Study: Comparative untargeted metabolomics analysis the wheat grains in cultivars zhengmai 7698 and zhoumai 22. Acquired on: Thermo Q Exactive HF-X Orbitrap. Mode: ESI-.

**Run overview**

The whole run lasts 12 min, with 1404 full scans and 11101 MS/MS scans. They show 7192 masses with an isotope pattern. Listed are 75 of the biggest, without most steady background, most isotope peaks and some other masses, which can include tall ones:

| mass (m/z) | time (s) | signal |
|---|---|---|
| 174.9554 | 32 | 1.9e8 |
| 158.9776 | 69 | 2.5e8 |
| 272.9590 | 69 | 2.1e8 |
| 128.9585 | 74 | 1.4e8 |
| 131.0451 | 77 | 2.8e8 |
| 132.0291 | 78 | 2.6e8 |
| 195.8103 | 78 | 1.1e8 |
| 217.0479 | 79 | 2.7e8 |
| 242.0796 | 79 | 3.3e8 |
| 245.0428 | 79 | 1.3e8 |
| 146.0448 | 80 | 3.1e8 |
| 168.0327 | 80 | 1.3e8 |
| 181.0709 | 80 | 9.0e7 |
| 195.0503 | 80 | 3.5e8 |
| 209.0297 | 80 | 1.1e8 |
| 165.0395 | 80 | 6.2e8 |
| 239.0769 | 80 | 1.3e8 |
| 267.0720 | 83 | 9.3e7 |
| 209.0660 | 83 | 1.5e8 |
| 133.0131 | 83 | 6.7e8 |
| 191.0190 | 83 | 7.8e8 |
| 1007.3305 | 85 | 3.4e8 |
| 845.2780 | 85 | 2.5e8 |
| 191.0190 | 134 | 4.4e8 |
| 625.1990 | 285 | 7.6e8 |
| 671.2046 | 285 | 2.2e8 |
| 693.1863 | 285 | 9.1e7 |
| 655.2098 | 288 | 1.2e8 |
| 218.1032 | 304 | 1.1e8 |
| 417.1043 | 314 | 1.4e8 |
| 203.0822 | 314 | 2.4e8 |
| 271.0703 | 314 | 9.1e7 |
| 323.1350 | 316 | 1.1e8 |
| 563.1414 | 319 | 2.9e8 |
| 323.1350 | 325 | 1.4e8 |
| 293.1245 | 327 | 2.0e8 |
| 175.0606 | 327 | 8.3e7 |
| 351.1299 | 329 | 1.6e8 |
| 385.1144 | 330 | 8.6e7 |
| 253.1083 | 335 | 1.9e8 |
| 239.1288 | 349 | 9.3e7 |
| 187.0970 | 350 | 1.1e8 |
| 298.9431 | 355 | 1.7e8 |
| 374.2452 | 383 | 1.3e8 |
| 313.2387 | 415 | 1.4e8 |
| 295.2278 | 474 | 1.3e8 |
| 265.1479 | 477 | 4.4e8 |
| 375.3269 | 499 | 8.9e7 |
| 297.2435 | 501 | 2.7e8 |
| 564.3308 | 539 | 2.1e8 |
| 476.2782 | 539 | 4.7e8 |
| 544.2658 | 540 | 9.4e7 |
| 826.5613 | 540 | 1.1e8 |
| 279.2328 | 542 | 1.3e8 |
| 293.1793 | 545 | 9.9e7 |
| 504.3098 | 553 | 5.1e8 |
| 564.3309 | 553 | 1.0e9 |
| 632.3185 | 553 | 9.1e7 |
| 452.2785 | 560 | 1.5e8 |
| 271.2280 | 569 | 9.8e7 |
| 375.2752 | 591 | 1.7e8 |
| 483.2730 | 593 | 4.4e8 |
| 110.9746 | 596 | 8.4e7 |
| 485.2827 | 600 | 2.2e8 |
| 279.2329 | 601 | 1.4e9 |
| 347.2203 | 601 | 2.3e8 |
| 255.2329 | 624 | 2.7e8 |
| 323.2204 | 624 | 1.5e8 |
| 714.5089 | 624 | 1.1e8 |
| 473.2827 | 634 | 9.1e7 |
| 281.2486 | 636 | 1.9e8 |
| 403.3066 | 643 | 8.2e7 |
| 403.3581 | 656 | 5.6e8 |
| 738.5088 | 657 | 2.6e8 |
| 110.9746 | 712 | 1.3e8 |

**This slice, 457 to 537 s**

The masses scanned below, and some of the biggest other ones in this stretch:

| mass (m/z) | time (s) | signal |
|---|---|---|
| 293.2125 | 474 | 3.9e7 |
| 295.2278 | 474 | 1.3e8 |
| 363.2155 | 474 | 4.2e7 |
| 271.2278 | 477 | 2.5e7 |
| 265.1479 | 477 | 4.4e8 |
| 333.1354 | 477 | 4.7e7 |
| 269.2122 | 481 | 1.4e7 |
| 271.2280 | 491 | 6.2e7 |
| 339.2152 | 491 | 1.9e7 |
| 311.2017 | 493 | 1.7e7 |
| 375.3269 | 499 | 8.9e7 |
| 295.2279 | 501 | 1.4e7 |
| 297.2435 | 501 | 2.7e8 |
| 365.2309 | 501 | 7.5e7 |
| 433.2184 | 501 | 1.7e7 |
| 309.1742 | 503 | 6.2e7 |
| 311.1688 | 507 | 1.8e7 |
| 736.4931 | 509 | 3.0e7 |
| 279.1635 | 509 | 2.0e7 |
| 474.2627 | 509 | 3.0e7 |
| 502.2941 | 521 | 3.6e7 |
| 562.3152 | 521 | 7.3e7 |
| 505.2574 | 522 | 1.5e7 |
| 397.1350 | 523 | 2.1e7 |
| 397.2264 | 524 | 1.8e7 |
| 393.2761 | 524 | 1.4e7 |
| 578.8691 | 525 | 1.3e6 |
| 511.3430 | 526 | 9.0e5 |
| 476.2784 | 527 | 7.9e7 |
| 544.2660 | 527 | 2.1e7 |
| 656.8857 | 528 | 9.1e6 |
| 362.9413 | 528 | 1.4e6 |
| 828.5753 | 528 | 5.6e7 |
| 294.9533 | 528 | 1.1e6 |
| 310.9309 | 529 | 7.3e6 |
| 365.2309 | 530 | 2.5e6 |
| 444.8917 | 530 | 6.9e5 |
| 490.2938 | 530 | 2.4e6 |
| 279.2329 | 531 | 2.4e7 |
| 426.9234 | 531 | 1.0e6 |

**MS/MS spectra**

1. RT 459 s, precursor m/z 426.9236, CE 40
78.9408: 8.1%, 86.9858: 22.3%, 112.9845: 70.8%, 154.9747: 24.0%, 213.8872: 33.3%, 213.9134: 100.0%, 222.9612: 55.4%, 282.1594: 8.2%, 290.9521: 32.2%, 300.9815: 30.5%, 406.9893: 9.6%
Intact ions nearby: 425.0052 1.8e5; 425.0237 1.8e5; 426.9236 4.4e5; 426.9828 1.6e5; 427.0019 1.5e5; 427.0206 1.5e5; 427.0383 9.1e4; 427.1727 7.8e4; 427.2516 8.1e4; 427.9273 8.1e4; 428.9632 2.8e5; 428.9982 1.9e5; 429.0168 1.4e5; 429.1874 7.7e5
Reads as inorganic or metal-containing ion. Estimated probability 0.65. The spectrum may be mixed.

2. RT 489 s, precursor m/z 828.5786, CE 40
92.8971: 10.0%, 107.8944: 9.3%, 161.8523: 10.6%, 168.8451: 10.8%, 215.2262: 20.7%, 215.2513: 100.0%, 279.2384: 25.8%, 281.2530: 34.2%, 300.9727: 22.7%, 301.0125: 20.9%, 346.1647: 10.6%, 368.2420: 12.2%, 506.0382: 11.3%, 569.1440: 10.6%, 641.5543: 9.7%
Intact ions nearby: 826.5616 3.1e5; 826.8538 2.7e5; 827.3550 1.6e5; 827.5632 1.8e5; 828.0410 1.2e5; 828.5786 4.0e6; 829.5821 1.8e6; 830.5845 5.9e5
Composition C45H83NO10P-; not identified further. This scan alone may not settle the call. Much of the strong signal is not assigned to this ion.

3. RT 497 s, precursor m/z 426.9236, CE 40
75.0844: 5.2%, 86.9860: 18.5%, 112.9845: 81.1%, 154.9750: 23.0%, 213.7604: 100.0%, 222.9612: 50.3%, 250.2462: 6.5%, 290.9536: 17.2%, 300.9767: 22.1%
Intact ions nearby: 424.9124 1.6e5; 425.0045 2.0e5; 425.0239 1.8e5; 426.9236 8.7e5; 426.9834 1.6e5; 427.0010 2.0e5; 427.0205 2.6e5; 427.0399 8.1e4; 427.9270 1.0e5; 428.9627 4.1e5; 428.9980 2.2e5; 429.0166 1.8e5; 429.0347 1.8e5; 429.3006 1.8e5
Reads as inorganic or metal-containing ion. Estimated probability 0.80.

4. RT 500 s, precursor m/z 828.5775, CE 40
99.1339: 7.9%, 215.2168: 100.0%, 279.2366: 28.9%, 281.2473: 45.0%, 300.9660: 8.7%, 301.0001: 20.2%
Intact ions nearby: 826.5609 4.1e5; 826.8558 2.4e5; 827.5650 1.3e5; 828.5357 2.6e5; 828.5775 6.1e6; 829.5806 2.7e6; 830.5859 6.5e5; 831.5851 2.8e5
Best ion formula, uncertain: C45H83NO10P-. Much of the strong signal is not assigned to this ion.

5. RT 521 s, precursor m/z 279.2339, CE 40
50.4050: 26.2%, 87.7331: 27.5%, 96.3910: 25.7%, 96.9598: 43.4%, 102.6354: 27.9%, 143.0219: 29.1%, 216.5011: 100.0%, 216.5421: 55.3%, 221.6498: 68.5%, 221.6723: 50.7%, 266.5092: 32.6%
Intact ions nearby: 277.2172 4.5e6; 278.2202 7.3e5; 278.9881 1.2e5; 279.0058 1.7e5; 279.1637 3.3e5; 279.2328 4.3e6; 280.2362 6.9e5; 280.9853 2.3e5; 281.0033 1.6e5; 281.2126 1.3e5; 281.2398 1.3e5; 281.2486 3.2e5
Best ion formula, uncertain: C18H31O2-. This scan alone may not settle the call. Much of the strong signal is not assigned to this ion.

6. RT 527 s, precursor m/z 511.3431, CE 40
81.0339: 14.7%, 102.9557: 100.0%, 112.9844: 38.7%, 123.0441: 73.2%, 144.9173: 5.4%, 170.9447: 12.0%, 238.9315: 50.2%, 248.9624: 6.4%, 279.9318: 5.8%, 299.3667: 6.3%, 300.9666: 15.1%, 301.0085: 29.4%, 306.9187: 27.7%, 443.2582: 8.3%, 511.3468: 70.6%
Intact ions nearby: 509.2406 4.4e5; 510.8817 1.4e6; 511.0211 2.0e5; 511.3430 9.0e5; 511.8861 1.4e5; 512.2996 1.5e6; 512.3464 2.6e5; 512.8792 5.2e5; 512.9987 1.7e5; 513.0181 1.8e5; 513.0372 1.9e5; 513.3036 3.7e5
No annotation. The spectrum may be mixed.

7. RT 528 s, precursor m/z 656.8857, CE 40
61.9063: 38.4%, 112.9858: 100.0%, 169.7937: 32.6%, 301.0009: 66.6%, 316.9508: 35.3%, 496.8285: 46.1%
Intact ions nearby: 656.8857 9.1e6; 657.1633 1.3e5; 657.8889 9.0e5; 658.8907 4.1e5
Reads as inorganic or metal-containing ion. Estimated probability 0.65.

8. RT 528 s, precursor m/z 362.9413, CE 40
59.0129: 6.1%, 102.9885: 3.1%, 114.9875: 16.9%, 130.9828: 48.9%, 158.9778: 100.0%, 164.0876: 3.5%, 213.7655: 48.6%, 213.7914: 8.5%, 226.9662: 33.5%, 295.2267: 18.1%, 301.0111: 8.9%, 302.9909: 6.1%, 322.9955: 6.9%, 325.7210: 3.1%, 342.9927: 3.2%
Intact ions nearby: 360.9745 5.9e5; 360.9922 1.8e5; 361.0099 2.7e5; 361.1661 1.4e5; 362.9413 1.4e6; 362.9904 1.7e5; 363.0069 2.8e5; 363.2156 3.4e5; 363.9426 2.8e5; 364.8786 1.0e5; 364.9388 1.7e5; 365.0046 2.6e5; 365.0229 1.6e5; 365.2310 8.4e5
Reads as inorganic or metal-containing ion. Estimated probability 0.80.

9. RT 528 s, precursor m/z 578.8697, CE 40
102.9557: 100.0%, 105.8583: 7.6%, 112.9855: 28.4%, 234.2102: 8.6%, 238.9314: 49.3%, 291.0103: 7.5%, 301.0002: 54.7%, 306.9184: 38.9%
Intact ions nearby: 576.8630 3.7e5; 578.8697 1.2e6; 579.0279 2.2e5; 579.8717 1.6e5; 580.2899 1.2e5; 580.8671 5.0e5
Reads as inorganic or metal-containing ion. Estimated probability 0.80.

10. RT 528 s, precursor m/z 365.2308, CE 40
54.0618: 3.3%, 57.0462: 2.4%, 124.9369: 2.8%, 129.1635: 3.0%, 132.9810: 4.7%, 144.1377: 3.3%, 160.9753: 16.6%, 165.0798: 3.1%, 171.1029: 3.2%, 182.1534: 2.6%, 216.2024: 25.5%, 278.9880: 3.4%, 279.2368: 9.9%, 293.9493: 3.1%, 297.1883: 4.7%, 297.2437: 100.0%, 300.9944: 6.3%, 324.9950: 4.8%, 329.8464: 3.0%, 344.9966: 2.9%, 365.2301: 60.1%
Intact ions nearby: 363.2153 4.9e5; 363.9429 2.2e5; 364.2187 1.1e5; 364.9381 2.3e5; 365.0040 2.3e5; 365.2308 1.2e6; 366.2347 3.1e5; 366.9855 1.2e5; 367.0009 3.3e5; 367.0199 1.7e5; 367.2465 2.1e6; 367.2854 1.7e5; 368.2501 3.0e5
Composition C19H34NaO5-; not identified further. Another ion of the same compound would help confirm this.

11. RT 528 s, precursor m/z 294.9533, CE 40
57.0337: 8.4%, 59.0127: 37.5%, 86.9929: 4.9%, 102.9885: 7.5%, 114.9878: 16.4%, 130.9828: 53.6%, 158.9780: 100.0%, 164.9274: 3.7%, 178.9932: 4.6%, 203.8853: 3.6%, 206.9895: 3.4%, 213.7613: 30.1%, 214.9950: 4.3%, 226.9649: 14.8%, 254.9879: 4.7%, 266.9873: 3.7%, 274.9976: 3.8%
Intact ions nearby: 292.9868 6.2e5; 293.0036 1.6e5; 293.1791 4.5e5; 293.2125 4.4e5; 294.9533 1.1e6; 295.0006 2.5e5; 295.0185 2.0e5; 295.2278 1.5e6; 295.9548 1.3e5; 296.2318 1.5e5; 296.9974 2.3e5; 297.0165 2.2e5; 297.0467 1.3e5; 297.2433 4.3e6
Reads as inorganic or metal-containing ion. Estimated probability 0.80. The spectrum may be mixed.

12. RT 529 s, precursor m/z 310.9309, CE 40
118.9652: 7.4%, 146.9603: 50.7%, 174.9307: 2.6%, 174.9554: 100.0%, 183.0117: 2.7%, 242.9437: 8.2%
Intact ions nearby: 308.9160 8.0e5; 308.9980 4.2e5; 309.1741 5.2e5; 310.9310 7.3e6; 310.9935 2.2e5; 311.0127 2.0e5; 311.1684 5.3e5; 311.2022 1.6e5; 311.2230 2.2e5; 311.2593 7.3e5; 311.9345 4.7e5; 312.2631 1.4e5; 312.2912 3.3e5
Reads as inorganic or metal-containing ion. Estimated probability 0.80.

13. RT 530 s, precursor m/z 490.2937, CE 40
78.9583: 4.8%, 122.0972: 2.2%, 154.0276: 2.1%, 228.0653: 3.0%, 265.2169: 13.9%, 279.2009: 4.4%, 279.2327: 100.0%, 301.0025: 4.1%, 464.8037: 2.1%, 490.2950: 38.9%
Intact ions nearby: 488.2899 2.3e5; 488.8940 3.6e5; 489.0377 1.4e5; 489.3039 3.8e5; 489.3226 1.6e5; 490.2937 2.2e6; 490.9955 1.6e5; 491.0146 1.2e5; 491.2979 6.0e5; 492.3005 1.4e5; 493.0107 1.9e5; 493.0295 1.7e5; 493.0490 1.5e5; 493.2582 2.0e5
Composition C24H45NO7P-; not identified further. This scan alone may not settle the call.

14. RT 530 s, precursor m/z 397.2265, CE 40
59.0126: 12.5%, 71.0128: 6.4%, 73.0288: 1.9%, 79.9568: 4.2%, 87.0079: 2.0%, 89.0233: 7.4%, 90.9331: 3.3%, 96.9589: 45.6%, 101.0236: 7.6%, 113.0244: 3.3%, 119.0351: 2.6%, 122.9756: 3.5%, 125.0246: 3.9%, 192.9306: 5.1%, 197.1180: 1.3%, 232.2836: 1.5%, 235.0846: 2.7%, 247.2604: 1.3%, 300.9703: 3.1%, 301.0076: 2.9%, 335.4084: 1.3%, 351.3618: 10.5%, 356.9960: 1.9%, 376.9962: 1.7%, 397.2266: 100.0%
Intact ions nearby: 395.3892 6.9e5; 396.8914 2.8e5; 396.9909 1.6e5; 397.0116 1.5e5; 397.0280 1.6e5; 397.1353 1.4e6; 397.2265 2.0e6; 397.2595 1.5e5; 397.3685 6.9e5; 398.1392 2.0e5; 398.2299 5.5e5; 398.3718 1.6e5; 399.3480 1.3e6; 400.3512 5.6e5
No annotation. The spectrum may be mixed.

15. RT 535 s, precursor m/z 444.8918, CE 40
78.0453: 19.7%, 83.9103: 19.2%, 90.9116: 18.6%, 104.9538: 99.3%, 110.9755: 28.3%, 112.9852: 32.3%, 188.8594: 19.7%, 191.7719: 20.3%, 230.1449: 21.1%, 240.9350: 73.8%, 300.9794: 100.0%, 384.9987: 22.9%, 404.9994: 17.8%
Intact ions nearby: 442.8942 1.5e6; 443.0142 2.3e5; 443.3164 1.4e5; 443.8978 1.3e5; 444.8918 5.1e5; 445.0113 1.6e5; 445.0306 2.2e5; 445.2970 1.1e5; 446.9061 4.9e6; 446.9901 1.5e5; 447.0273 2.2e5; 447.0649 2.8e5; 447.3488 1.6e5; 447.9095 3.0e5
Reads as inorganic or metal-containing ion. Estimated probability 0.80.

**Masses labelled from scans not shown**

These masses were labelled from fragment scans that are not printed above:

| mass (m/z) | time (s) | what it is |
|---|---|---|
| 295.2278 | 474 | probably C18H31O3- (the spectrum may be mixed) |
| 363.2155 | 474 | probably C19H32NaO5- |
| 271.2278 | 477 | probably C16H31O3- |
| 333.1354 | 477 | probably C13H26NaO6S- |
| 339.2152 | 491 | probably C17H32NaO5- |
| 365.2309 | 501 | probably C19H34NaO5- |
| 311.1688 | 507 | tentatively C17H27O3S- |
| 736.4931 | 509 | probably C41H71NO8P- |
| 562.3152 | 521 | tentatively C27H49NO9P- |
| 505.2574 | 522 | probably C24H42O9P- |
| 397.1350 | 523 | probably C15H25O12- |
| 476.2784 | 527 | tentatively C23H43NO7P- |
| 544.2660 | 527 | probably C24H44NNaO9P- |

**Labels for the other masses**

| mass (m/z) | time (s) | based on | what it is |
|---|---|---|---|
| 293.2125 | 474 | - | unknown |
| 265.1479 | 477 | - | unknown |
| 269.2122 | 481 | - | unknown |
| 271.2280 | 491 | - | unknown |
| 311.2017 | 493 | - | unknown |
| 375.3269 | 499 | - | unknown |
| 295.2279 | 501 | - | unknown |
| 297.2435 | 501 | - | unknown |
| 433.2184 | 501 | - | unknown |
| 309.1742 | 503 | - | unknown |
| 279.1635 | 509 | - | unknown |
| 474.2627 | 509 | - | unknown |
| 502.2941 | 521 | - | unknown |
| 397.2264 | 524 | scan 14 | unknown |
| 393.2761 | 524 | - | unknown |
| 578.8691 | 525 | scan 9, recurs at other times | probably an inorganic or metal-containing ion (perhaps background, or a peak's tail) |
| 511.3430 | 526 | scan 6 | unknown |
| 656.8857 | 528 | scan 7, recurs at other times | probably an inorganic or metal-containing ion (perhaps background, or a peak's tail) |
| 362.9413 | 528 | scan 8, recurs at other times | probably an inorganic or metal-containing ion (perhaps background, or a peak's tail) |
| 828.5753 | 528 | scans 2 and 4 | probably C45H83NO10P- (the spectrum may be mixed) |
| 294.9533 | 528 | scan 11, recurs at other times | probably an inorganic or metal-containing ion (perhaps background, or a peak's tail) |
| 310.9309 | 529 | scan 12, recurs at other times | probably an inorganic or metal-containing ion (perhaps background, or a peak's tail) |
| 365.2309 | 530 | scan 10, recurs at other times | probably C19H34NaO5- (perhaps background, or a peak's tail) |
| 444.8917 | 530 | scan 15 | probably an inorganic or metal-containing ion |
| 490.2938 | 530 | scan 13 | probably C24H45NO7P- |
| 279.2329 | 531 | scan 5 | tentatively C18H31O2- (the spectrum may be mixed) |
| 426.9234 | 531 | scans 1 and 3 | probably an inorganic or metal-containing ion |